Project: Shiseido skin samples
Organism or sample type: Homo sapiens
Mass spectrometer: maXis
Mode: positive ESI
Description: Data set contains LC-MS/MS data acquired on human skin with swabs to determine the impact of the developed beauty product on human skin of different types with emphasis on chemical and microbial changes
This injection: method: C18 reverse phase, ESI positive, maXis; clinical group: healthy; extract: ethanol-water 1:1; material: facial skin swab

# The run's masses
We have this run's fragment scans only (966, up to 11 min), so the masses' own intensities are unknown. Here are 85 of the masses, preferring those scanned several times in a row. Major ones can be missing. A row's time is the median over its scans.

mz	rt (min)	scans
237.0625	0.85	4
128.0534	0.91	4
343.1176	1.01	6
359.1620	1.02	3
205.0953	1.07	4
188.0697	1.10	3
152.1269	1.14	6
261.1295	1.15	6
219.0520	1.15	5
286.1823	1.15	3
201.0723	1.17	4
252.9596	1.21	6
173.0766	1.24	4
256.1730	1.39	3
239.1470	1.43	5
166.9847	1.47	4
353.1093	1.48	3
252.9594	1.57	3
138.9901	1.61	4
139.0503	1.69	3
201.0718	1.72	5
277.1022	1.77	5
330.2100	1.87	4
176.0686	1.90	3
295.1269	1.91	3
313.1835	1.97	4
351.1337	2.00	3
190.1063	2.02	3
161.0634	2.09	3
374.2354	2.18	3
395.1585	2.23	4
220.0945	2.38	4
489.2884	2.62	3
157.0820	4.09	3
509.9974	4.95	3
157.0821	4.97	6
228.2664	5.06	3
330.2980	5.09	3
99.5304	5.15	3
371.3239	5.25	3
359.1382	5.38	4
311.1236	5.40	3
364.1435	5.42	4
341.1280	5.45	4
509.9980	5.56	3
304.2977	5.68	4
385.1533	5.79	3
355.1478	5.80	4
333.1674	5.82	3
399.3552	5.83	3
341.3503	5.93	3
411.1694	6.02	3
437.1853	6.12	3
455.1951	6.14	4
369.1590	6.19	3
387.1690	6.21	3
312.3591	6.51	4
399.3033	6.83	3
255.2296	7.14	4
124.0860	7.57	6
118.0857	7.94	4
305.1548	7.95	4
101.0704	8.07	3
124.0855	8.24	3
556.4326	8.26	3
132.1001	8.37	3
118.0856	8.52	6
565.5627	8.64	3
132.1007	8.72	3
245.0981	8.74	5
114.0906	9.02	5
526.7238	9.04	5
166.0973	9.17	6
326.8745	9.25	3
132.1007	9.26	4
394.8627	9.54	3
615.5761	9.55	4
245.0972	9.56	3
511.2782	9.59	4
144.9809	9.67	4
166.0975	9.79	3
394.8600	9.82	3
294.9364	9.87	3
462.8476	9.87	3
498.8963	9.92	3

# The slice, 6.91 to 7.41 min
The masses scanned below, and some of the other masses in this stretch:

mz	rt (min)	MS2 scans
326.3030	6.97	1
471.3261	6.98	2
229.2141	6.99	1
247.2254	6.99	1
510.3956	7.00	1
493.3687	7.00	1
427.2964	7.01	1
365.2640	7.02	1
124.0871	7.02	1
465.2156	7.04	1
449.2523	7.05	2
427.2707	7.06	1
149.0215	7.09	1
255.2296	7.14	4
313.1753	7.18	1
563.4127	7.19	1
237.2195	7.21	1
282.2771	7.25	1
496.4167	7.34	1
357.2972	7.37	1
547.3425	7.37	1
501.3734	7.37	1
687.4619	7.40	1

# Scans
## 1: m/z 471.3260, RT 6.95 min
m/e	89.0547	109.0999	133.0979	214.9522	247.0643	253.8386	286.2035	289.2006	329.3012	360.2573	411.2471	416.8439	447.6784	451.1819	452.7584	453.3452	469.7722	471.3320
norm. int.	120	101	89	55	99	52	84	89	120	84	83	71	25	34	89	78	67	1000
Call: Ion formula probably C24H48NaO7+. This ion alone may not settle the call.

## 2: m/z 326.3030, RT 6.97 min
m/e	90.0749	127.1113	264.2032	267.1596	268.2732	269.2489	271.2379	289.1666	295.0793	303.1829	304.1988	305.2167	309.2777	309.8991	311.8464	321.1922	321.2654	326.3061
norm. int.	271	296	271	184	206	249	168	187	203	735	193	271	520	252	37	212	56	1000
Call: Ion formula C20H40NO2+; adduct and structure open. A better scan would help confirm this.

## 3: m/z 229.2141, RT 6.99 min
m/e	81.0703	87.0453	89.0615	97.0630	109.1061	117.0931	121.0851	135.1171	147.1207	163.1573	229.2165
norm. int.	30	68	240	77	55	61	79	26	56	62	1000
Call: Likely formula C14H28O2 ([M+H]+, ion C14H29O2+). Likely class: Fatty Acyls. A better scan would help confirm this.
Peaks: 81.0703 = C6H9+ | 87.0453 = C4H7O2+ | 97.0630 = C6H9O+ | 229.2165 = C14H29O2+ (precursor)

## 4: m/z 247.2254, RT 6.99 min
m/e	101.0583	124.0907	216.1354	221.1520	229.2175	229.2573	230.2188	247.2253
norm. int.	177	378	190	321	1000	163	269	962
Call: Ion formula probably C14H31O3+. A better scan would help confirm this.

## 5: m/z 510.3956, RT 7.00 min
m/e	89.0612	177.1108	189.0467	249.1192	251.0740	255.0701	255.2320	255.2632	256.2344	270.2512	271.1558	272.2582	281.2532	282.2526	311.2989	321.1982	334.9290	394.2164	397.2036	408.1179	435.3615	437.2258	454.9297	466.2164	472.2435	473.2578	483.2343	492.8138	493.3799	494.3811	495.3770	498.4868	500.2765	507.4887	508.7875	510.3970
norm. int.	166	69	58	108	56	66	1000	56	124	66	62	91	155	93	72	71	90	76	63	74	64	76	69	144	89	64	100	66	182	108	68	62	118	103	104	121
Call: Tentatively CCCCCCCCCCCCCC(=O)OCCOCCOCCOCCOCCOCCO or a related isomer (C26H52O8, [M+NH4]+). A better scan would help confirm this.
Peaks: 89.0612 = C4H9O2+ | 177.1108 = C8H17O4+ | 255.2320 = C16H31O2+ | 271.1558 = C14H23O5+ | 272.2582 = C16H34NO2+ | 493.3799 = C26H53O8+ | 510.3970 = C26H56NO8+ (precursor)

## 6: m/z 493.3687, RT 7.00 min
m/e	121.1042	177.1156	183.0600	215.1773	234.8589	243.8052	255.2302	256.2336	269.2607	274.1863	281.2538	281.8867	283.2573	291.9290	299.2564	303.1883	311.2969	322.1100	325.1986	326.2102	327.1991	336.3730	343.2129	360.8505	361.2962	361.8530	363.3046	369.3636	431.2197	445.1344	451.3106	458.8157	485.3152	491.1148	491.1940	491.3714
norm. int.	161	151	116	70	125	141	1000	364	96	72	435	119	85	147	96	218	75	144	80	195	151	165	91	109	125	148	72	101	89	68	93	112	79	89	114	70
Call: Comes out with scan 5, and together they fit one molecule, C26H52O8, as [M+NH4]+ there and [M+H]+ here. That would make the ion C26H53O8+.

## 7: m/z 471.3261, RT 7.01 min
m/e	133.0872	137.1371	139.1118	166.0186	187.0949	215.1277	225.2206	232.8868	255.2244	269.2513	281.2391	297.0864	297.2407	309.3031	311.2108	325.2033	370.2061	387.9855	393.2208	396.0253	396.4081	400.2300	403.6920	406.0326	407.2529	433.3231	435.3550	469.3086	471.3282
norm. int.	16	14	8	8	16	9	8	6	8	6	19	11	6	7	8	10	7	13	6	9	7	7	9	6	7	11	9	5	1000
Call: Ion formula C24H48NaO7+; adduct and structure open. This ion alone may not settle the call.

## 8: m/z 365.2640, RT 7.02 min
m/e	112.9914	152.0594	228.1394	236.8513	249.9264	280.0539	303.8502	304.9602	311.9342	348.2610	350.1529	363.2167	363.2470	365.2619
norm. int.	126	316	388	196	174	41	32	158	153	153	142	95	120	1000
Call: Ion formula probably C20H38NaO4+. This ion alone may not settle the call.

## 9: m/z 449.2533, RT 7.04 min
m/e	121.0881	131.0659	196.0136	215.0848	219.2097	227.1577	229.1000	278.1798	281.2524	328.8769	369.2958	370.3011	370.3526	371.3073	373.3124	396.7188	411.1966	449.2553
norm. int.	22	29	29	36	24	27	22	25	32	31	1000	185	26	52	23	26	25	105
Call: [M+Na]+ of C20H42O7S; probably 2-[2-(2-tetradecoxyethoxy)ethoxy]ethyl hydrogen sulfate, CCCCCCCCCCCCCCOCCOCCOCCOS(=O)(=O)O or a near isomer. Likely class: Organic sulfuric acids and derivatives.
Peaks: 369.2958 = C20H42NaO4+ | 449.2553 = C20H42NaO7S+ (precursor)

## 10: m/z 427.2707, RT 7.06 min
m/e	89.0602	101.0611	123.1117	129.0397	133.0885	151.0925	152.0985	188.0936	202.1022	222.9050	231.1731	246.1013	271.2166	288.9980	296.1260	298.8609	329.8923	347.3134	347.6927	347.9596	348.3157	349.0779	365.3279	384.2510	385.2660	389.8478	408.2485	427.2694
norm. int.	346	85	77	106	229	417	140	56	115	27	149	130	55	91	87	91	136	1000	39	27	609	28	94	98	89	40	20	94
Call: Appears at about the same time as scan 9, and the two masses fit one molecule, C20H42O7S, as [M+Na]+ there and [M+H]+ here. [M+H]+ of C20H42O7S; probably 2-[2-(2-tetradecoxyethoxy)ethoxy]ethyl hydrogen sulfate, CCCCCCCCCCCCCCOCCOCCOCCOS(=O)(=O)O or a near isomer.

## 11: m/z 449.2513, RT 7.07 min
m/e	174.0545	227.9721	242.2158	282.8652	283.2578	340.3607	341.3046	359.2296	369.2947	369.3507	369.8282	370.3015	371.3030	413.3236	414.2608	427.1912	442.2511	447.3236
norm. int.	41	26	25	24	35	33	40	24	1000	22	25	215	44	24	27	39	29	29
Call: Tentatively 2-[2-(2-tetradecoxyethoxy)ethoxy]ethyl hydrogen sulfate, CCCCCCCCCCCCCCOCCOCCOCCOS(=O)(=O)O or a related isomer (C20H42O7S, [M+Na]+). Likely class: Organic sulfuric acids and derivatives.
Peaks: 369.2947 = C20H42NaO4+

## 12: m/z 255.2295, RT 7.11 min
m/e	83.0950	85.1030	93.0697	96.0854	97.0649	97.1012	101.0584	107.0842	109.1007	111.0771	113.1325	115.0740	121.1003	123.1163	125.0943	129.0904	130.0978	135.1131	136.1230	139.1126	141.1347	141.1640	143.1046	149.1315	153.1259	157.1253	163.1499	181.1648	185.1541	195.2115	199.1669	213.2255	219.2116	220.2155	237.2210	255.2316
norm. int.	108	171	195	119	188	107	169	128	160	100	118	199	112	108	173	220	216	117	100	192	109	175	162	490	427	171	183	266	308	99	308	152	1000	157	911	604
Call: Ion formula probably C16H31O2+.
Peaks: 85.1030 = C6H13+ | 93.0697 = C7H9+ | 97.0649 = C6H9O+ | 97.1012 = C7H13+ | 101.0584 = C5H9O2+ | 107.0842 = C8H11+ | 109.1007 = C8H13+ | 113.1325 = C8H17+ | 115.0740 = C6H11O2+ | 121.1003 = C9H13+ | 123.1163 = C9H15+ | 125.0943 = C8H13O+ | 129.0904 = C7H13O2+ | 139.1126 = C9H15O+ | 141.1640 = C10H21+ | 153.1259 = C10H17O+ | 185.1541 = C11H21O2+ | 195.2115 = C14H27+ | 219.2116 = C16H27+ | 237.2210 = C16H29O+ | 255.2316 = C16H31O2+ (precursor)

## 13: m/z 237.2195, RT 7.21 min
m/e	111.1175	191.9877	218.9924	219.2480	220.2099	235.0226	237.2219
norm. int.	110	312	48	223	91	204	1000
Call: Ion formula probably C16H29O+. A better scan would help confirm this.

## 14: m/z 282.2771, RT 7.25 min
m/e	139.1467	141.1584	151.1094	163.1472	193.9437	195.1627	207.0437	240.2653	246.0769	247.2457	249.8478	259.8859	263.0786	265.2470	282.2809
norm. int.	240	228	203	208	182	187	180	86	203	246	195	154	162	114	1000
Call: Ion formula probably C18H36NO+. A better scan would help confirm this. Some main peaks are unassigned, so the spectrum may be mixed.

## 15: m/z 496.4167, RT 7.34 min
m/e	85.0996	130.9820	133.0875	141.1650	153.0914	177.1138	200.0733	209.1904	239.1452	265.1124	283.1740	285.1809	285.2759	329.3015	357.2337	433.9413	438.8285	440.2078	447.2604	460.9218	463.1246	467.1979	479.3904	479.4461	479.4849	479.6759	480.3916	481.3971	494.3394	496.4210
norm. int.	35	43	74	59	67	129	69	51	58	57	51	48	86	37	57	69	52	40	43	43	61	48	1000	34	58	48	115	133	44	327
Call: Tentatively 3,6,9,12,15,18-Hexaoxadotriacontan-1-ol, CCCCCCCCCCCCCCOCCOCCOCCOCCOCCOCCO or a related isomer (C26H54O7, [M+NH4]+). A better scan would help confirm this.
Peaks: 141.1650 = C10H21+ | 153.0914 = C9H13O2+ | 209.1904 = C14H25O+ | 283.1740 = C12H27O7+ | 479.3904 = C26H55O7+ | 496.4210 = C26H58NO7+ (precursor)

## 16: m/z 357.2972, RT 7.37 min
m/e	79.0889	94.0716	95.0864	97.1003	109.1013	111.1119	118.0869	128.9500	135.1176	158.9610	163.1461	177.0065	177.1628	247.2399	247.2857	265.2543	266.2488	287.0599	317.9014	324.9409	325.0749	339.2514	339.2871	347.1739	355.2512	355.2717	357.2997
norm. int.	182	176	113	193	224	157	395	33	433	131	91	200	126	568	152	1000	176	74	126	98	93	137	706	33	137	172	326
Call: Likely formula C21H40O4 ([M+H]+, ion C21H41O4+).
Peaks: 95.0864 = C7H11+ | 97.1003 = C7H13+ | 109.1013 = C8H13+ | 135.1176 = C10H15+ | 177.1628 = C13H21+ | 247.2399 = C18H31+ | 265.2543 = C18H33O+ | 339.2871 = C21H39O3+ | 357.2997 = C21H41O4+ (precursor)

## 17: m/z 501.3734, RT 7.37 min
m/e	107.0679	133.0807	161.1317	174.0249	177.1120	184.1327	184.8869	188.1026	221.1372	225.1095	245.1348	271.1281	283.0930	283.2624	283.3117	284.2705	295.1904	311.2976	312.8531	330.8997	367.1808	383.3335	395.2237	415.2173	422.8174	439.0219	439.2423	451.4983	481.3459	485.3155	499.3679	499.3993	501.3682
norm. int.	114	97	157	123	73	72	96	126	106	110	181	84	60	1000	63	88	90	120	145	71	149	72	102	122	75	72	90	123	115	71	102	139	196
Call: Elutes with scan 15, and together they fit one molecule, C26H54O7, as [M+NH4]+ there and [M+Na]+ here. So this ion is probably C26H54NaO7+.
Peaks: 283.2624 = C18H35O2+ | 311.2976 = C20H39O2+

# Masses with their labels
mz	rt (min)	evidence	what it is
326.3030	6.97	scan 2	probably C20H40NO2+
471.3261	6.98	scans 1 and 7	tentatively C24H48NaO7+
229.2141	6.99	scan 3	probably C14H28O2 [M+H]+
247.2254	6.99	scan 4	tentatively C14H31O3+
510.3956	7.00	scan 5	tentatively CCCCCCCCCCCCCC(=O)OCCOCCOCCOCCOCCOCCO or an isomer, C26H52O8 [M+NH4]+, usually a lab contaminant
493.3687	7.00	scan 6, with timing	probably [M+H]+ of the molecule that gives 510.3956 (tentatively CCCCCCCCCCCCCC(=O)OCCOCCOCCOCCOCCOCCO or an isomer), usually a lab contaminant
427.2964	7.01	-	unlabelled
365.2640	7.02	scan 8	tentatively C20H38NaO4+
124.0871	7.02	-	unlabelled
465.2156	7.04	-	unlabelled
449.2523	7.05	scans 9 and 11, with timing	probably [M+Na]+ of the molecule that gives 427.2707 (C20H42O7S), usually a lab contaminant
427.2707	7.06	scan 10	likely 2-[2-(2-tetradecoxyethoxy)ethoxy]ethyl hydrogen sulfate or an isomer, C20H42O7S [M+H]+, usually a lab contaminant
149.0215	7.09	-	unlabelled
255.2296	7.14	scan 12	tentatively C16H31O2+
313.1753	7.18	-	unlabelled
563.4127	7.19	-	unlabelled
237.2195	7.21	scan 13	tentatively C16H29O+
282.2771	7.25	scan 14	tentatively C18H36NO+ (the spectrum may be mixed)
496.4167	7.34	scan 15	tentatively 3,6,9,12,15,18-Hexaoxadotriacontan-1-ol or an isomer, C26H54O7 [M+NH4]+, usually a lab contaminant
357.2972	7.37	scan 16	probably C21H40O4 [M+H]+
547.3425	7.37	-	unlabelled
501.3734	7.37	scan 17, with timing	probably [M+Na]+ of the molecule that gives 496.4167 (tentatively 3,6,9,12,15,18-Hexaoxadotriacontan-1-ol or an isomer), usually a lab contaminant
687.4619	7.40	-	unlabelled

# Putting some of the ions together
- At 7.00 min, 2 masses probably come from one molecule, tentatively CCCCCCCCCCCCCC(=O)OCCOCCOCCOCCOCCOCCO or an isomer (C26H52O8), usually a lab contaminant: 510.3956 [M+NH4]+ and 493.3687 [M+H]+.
- At 7.06 min, 2 masses probably come from one molecule, likely 2-[2-(2-tetradecoxyethoxy)ethoxy]ethyl hydrogen sulfate or an isomer (C20H42O7S), usually a lab contaminant: 427.2707 [M+H]+ and 449.2523 [M+Na]+.
- At 7.34 min, 2 masses probably come from one molecule, tentatively 3,6,9,12,15,18-Hexaoxadotriacontan-1-ol or an isomer (C26H54O7), usually a lab contaminant: 496.4167 [M+NH4]+ and 501.3734 [M+Na]+.